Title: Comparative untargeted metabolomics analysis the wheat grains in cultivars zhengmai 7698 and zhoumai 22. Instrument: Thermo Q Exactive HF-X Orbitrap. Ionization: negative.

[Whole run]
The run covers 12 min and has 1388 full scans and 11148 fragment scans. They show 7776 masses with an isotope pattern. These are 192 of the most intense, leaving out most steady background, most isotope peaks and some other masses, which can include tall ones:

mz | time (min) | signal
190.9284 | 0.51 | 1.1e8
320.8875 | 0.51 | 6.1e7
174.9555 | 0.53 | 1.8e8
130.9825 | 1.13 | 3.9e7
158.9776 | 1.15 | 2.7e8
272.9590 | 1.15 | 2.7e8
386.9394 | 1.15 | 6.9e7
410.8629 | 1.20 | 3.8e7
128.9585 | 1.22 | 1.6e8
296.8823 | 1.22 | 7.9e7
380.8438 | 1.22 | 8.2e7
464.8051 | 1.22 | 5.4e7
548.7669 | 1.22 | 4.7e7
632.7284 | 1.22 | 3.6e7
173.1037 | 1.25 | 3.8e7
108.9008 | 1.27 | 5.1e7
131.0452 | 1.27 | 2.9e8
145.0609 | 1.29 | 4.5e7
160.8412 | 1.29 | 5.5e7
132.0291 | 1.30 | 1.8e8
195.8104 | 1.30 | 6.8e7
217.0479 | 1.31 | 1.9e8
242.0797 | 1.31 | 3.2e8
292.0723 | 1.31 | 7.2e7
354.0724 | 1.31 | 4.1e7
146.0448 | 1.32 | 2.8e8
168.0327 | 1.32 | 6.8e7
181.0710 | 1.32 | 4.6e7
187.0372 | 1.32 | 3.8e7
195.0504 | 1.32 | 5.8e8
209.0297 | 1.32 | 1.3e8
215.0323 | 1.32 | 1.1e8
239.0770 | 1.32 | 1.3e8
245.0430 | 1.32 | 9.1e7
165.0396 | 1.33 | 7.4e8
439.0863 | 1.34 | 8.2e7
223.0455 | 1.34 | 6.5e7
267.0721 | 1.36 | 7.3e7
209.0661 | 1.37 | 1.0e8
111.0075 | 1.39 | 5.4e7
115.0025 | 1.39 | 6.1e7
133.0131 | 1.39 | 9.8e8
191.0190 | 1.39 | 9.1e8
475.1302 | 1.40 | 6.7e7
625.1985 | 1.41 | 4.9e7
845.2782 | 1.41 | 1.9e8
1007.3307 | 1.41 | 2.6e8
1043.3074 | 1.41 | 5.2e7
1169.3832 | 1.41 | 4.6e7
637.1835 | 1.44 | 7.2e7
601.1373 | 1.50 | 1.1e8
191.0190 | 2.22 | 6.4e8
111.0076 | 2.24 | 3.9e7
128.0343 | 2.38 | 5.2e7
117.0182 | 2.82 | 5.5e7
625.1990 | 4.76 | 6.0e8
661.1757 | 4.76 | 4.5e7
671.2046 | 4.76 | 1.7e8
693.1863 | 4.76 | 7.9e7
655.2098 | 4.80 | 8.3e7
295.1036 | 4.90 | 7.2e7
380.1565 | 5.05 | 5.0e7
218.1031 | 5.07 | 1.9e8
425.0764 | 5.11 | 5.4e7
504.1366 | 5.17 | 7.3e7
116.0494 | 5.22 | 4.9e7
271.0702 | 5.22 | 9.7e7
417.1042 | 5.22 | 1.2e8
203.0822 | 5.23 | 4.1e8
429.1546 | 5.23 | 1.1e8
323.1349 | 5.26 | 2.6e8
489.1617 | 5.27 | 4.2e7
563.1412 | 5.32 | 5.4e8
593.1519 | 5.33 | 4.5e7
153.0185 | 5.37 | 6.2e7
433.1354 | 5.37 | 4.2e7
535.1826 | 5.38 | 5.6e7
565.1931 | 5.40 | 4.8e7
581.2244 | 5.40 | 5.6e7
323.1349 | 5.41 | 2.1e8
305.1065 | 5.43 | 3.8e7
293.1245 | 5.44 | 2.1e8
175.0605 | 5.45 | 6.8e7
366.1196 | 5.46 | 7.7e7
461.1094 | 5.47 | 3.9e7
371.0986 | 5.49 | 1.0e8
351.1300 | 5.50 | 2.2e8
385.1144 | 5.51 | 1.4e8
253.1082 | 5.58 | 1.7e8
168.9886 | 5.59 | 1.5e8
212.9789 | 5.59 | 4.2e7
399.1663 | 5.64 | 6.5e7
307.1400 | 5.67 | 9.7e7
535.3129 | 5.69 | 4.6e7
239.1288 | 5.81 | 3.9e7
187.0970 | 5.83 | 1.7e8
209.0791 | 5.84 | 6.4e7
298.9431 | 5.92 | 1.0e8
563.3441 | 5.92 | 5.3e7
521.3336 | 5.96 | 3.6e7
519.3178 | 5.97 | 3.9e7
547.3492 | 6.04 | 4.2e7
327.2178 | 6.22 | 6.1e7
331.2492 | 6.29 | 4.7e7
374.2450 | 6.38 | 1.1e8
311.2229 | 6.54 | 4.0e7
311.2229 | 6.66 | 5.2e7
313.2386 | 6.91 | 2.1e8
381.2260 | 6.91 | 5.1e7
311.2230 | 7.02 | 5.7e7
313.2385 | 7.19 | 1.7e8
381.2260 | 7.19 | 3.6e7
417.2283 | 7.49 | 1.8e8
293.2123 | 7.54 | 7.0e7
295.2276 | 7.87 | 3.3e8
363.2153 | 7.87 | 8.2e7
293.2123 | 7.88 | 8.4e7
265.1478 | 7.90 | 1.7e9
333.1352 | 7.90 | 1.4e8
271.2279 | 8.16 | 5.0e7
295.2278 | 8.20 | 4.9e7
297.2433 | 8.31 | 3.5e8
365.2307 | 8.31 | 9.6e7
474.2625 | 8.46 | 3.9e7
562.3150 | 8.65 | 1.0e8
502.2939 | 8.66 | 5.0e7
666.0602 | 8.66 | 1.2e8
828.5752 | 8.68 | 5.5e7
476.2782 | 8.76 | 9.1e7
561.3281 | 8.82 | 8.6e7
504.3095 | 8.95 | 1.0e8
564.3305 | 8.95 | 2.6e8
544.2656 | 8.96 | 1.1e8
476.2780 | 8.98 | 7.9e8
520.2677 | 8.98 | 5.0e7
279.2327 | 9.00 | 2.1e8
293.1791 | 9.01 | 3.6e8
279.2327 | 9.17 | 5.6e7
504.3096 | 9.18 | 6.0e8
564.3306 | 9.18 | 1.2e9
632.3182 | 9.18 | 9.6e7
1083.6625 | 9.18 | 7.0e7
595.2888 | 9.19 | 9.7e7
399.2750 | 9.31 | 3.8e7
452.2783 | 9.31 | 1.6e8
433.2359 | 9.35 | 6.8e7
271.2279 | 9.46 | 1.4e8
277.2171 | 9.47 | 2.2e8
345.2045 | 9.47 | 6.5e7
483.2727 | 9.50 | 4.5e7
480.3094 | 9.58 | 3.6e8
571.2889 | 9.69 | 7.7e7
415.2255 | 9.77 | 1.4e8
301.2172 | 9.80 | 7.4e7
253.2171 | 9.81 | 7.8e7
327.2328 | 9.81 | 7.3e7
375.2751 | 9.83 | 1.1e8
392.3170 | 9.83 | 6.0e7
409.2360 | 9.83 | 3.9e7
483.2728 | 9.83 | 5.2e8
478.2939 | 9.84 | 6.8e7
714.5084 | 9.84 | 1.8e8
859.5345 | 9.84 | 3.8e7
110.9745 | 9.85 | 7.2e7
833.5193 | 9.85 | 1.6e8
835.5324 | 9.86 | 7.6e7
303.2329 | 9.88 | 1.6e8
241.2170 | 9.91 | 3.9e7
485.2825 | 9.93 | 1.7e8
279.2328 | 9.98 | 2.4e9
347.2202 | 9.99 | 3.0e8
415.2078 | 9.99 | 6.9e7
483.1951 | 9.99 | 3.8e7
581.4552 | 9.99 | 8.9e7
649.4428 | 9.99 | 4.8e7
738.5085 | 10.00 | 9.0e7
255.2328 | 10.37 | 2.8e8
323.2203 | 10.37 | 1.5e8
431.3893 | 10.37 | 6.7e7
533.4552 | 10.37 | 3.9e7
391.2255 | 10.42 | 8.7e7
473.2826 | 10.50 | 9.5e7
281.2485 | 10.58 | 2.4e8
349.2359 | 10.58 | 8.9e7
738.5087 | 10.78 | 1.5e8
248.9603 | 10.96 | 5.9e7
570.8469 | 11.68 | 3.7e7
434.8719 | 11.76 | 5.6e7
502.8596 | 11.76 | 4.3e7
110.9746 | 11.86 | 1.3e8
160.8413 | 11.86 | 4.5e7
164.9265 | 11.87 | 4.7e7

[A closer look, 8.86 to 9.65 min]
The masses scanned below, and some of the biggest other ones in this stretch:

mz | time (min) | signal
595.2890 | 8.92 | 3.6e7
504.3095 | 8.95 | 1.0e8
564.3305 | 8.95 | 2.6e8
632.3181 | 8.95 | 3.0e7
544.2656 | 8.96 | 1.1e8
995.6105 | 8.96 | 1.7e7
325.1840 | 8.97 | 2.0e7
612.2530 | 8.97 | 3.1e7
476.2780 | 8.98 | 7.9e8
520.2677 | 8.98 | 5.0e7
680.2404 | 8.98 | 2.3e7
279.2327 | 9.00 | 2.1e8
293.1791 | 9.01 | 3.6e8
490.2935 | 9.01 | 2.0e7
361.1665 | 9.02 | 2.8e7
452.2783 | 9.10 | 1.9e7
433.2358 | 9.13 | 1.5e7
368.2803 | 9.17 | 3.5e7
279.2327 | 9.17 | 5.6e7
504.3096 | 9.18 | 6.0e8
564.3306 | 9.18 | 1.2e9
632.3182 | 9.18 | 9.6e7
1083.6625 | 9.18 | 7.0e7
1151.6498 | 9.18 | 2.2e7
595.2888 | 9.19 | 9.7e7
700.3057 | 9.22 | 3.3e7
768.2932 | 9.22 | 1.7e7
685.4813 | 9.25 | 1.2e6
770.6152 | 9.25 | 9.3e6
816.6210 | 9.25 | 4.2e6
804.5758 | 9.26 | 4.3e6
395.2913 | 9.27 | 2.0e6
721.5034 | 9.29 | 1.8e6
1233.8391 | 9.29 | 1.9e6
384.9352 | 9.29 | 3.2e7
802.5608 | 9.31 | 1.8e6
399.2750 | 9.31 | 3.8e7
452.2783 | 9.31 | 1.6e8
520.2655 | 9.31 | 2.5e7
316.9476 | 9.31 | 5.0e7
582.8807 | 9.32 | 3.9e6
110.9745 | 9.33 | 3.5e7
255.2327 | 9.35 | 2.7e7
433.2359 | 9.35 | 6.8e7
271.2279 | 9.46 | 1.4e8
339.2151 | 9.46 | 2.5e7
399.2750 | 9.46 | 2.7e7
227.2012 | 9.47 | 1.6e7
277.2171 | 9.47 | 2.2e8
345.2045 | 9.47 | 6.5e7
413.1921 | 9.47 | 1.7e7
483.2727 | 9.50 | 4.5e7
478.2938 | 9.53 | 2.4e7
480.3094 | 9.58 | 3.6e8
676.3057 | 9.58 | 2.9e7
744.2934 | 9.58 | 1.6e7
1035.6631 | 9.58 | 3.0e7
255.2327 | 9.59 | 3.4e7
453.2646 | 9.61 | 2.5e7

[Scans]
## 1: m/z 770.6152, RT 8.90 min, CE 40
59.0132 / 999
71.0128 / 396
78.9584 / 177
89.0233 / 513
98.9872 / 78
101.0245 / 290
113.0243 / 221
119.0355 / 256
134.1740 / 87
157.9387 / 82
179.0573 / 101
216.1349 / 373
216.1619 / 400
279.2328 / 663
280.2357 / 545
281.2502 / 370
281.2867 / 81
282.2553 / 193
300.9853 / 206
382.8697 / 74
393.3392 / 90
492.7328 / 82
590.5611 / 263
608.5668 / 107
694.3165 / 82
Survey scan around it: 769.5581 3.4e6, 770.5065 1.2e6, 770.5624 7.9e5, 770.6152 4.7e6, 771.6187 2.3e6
Likely the lipid HexCer 38:1;O3 (C44H85NO9, [M-H]-). (p = 0.76).
Peak assignments:
  m/z 59.0132 C2H3O2-
  m/z 71.0128 C3H3O2-
  m/z 89.0233 C3H5O3-
  m/z 101.0245 C4H5O3-
  m/z 113.0243 C5H5O3-
  m/z 179.0573 C9H9NO3-•

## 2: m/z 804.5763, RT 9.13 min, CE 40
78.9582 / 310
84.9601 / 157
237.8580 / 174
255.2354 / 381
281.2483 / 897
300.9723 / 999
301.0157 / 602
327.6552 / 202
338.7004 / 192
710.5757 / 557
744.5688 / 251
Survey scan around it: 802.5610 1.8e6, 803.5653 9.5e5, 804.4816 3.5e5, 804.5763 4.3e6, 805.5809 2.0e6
Ion formula C43H83NO10P-; adduct and structure open.

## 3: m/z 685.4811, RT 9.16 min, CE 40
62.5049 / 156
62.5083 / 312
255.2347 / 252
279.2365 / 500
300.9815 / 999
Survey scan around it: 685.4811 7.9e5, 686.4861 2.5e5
Tentative composition C38H70O8P-. This scan alone may not settle the call. Some main peaks are unassigned, so the spectrum may be mixed.

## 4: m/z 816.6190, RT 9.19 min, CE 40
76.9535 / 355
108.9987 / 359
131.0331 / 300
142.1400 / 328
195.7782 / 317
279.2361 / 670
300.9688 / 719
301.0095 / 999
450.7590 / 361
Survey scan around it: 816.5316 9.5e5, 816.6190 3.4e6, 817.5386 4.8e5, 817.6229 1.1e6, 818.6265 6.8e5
This mass peaks at the same time as that of scan 1, and together they fit one molecule, C44H85NO9, as [M-H]- there and [M+HCOO]- here. The ion is then C45H86NO11-.

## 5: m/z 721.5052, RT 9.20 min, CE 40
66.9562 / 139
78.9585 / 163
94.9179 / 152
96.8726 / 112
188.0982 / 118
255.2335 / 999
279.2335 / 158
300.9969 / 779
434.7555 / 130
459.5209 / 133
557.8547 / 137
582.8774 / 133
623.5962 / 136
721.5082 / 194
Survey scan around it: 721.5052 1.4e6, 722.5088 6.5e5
Ion formula C38H74O10P-; adduct and structure open. This scan alone may not settle the call.

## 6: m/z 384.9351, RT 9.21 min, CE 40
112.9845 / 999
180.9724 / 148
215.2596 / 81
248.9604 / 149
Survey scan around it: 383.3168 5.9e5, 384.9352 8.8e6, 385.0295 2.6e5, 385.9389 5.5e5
Reads as salt cluster ion (C6O6F9Na2-). (p = 0.96)

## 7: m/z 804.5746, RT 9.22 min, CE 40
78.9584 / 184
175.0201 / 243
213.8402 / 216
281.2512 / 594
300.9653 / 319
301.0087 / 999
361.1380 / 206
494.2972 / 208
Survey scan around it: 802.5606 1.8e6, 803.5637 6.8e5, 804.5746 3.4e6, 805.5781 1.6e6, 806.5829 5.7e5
Tentative composition C43H83NO10P-.

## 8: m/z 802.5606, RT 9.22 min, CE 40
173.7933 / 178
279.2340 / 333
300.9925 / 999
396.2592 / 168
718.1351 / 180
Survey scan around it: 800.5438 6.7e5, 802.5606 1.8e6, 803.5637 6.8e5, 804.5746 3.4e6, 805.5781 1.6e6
Ion formula C43H81NO10P-; adduct and structure open.

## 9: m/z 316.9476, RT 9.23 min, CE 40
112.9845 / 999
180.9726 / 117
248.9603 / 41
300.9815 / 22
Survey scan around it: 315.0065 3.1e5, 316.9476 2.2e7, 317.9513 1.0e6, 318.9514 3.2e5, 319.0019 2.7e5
Reads as salt cluster ion (C5HO6F6Na2-). (p = 0.95)

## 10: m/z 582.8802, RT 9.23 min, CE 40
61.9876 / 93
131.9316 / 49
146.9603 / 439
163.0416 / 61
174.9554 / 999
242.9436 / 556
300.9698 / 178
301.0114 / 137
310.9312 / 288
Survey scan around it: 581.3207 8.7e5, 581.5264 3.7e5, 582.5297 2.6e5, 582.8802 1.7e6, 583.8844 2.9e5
Likely inorganic or metal-containing ion. (p = 0.80)

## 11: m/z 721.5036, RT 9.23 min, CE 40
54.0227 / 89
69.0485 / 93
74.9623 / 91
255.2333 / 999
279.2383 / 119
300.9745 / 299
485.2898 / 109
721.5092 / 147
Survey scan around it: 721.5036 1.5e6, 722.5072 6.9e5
Tentative composition C38H74O10P-.

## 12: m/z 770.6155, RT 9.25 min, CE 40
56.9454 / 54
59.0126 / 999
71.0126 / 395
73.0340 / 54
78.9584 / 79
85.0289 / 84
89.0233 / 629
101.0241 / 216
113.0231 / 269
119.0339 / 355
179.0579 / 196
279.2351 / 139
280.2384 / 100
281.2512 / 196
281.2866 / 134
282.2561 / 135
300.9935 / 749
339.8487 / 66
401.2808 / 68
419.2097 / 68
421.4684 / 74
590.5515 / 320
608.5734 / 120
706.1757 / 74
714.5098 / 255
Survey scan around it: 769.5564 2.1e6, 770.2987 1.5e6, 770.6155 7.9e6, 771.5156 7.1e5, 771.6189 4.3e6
Likely the lipid HexCer 38:1;O3 (C44H85NO9, [M-H]-). (p = 0.86).
Peak assignments:
  m/z 59.0126 C2H3O2-
  m/z 71.0126 C3H3O2-
  m/z 85.0289 C4H5O2-
  m/z 89.0233 C3H5O3-
  m/z 101.0241 C4H5O3-
  m/z 113.0231 C5H5O3-
  m/z 119.0339 C4H7O4-
  m/z 179.0579 C9H9NO3-•
  m/z 608.5734 C42H74NO-

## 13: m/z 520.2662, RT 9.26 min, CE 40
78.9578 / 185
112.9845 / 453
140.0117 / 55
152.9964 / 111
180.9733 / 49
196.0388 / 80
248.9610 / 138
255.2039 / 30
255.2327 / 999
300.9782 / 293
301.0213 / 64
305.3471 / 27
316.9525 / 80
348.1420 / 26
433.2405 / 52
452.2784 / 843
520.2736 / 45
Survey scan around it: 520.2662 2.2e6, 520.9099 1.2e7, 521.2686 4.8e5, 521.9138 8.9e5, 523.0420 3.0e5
Tentative composition C22H44NNaO9P-. Another ion of the same compound would help confirm this. The spectrum may be mixed.

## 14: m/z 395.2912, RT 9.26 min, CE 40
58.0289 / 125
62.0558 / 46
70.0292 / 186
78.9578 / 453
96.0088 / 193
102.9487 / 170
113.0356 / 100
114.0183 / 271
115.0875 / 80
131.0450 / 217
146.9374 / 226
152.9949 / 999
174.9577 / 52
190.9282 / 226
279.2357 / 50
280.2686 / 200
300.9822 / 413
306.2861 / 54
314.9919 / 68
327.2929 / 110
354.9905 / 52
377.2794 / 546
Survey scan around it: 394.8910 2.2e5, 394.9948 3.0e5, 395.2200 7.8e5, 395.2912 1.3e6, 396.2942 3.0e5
No confident formula. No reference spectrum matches.

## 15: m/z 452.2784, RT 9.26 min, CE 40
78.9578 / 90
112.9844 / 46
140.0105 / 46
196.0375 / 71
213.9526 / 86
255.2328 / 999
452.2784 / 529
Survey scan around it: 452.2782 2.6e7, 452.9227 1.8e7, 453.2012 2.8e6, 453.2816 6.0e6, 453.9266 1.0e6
lysophosphatidylethanolamine; LPE 16:0; C21H44NO7P; [M-H]-.
Peak assignments:
  m/z 78.9578 O3P-
  m/z 140.0105 C2H7NO4P-
  m/z 196.0375 C5H11NO5P-
  m/z 452.2784 C21H43NO7P- (precursor)

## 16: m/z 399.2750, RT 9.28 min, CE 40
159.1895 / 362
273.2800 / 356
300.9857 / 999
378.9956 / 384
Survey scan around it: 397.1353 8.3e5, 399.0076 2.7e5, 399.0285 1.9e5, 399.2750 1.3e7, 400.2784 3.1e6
Tentative composition C22H39O6-.

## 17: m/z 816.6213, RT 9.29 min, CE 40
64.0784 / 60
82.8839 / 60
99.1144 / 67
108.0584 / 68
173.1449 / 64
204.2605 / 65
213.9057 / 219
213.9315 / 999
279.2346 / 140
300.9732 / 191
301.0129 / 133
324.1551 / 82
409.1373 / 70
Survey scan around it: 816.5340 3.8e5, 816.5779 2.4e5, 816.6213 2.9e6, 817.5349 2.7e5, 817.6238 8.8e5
This mass peaks at the same time as that of scan 1, and the two masses fit one molecule, C44H85NO9, as [M-H]- there and [M+HCOO]- here. The ion is then C45H86NO11-.

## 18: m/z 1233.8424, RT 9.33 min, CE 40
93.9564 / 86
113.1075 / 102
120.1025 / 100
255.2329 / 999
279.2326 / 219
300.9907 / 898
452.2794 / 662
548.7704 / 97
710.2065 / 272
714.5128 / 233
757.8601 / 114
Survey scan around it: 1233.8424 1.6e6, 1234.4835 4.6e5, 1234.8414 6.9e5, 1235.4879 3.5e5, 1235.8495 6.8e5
No confident formula. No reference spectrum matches.

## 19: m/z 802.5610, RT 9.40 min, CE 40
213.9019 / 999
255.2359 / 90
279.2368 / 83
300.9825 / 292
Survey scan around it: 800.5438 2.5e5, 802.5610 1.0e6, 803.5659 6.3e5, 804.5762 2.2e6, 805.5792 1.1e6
Tentative composition C43H81NO10P-. Some main peaks are unassigned, so the spectrum may be mixed.

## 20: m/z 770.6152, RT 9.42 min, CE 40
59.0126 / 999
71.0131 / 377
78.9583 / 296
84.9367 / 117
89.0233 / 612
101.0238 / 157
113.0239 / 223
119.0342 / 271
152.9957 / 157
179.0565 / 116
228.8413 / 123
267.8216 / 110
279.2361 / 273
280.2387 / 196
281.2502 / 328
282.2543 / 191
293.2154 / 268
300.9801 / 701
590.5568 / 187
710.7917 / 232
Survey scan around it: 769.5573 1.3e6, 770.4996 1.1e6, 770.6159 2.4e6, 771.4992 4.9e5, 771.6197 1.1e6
Likely the lipid HexCer 38:1;O3 (C44H85NO9, [M-H]-). This scan alone may not settle the call. (p = 0.74).
Peak assignments:
  m/z 59.0126 C2H3O2-
  m/z 71.0131 C3H3O2-
  m/z 89.0233 C3H5O3-
  m/z 101.0238 C4H5O3-
  m/z 113.0239 C5H5O3-
  m/z 119.0342 C4H7O4-

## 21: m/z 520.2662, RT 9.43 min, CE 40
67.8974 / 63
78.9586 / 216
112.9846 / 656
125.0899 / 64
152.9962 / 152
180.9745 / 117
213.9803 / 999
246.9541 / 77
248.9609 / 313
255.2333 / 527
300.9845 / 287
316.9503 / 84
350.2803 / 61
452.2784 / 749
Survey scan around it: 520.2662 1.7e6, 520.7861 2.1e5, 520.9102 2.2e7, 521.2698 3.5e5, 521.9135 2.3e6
Comes out with scan 15, and the two masses fit one molecule, C21H44NO7P, as [M-H]- there and [M-H+HCOONa]- here. The ion is then C22H44NNaO9P-.

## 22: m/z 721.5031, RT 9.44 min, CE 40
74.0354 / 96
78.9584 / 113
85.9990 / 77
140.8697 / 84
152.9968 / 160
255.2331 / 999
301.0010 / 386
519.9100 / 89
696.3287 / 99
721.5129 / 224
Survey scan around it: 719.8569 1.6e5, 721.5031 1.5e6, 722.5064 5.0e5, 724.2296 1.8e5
Ion formula C38H74O10P-; adduct and structure open. This scan alone may not settle the call.

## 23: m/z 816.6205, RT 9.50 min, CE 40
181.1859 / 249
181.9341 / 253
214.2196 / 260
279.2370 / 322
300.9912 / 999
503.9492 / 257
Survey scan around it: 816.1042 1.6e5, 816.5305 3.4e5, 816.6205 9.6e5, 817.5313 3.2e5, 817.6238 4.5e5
This mass peaks at the same time as that of scan 1, and the two masses fit one molecule, C44H85NO9, as [M-H]- there and [M+HCOO]- here. That would make the ion C45H86NO11-.

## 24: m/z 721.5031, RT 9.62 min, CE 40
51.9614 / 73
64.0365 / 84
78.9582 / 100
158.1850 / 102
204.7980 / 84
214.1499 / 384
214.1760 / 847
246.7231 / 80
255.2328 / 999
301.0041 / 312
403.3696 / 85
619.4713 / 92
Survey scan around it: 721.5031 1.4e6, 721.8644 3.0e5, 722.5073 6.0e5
Ion formula C38H74O10P-; adduct and structure open.

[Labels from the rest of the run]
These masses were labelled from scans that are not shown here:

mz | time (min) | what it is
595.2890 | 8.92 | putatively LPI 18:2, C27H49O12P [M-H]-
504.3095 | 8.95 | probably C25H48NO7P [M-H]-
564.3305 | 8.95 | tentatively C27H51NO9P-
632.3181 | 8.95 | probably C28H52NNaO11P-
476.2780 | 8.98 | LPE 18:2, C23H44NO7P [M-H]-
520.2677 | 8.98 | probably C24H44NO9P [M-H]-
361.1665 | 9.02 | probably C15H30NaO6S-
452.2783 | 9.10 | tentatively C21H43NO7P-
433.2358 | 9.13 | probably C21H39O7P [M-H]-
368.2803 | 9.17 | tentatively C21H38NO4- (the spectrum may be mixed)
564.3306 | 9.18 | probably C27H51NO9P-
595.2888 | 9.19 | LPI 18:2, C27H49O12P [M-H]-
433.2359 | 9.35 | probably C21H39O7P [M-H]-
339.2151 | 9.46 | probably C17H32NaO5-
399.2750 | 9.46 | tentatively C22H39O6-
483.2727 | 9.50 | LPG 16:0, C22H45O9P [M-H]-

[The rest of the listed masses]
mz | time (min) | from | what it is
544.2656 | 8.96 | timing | probably [M-H+HCOONa]- of the molecule that gives 476.2780 (LPE 18:2)
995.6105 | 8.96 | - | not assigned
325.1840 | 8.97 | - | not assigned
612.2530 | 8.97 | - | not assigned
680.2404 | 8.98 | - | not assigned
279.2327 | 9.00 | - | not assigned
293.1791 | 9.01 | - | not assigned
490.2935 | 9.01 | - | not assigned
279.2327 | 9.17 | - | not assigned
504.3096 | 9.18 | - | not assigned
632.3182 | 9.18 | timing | probably [M-H+HCOONa]- of the molecule that gives 564.3306 (C27H52NO9P)
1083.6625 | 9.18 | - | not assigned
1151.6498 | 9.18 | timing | probably [2M+Na-2H]- of the molecule that gives 564.3306 (C27H52NO9P)
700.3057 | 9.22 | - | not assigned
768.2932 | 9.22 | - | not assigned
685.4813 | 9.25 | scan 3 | tentatively C38H70O8P- (the spectrum may be mixed)
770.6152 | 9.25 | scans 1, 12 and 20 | likely HexCer 38:1;O3, C44H85NO9 [M-H]-
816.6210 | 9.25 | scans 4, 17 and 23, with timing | probably [M+HCOO]- of the molecule that gives 770.6152 (likely HexCer 38:1;O3)
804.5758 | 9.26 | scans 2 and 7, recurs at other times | probably C43H83NO10P- (perhaps background, or a peak's tail)
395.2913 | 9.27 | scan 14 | not assigned
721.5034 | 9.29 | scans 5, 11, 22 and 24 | probably C38H74O10P-
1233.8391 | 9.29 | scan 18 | not assigned
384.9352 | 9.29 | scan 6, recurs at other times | probably a salt cluster ion (perhaps background, or a peak's tail)
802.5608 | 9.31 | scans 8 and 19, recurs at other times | probably C43H81NO10P- (perhaps background, or a peak's tail)
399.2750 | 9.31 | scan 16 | tentatively C22H39O6-
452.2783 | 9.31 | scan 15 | LPE 16:0, C21H44NO7P [M-H]-
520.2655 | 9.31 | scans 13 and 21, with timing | probably [M-H+HCOONa]- of the molecule that gives 452.2783 (LPE 16:0)
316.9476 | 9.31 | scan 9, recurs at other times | probably a salt cluster ion (perhaps background, or a peak's tail)
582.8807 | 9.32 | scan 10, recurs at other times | probably an inorganic or metal-containing ion (perhaps background, or a peak's tail)
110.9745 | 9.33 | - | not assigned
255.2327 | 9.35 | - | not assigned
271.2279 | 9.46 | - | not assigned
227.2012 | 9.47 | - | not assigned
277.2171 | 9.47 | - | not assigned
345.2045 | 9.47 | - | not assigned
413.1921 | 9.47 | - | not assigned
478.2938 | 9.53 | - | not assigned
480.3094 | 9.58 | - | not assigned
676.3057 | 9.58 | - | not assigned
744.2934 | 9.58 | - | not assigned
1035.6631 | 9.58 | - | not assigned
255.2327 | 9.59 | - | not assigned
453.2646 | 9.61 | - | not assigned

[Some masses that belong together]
- At 8.98 min, 2 masses probably come from one molecule, LPE 18:2 (C23H44NO7P): 476.2780 [M-H]- and 544.2656 [M-H+HCOONa]-.
- At 9.18 min, 3 masses probably come from one molecule, C27H52NO9P: 564.3306 [M-H]-, 632.3182 [M-H+HCOONa]- and 1151.6498 [2M+Na-2H]-.
- At 9.25 min, 2 masses probably come from one molecule, likely HexCer 38:1;O3 (C44H85NO9): 770.6152 [M-H]- and 816.6210 [M+HCOO]-.
- At 9.31 min, 2 masses probably come from one molecule, LPE 16:0 (C21H44NO7P): 452.2783 [M-H]- and 520.2655 [M-H+HCOONa]-.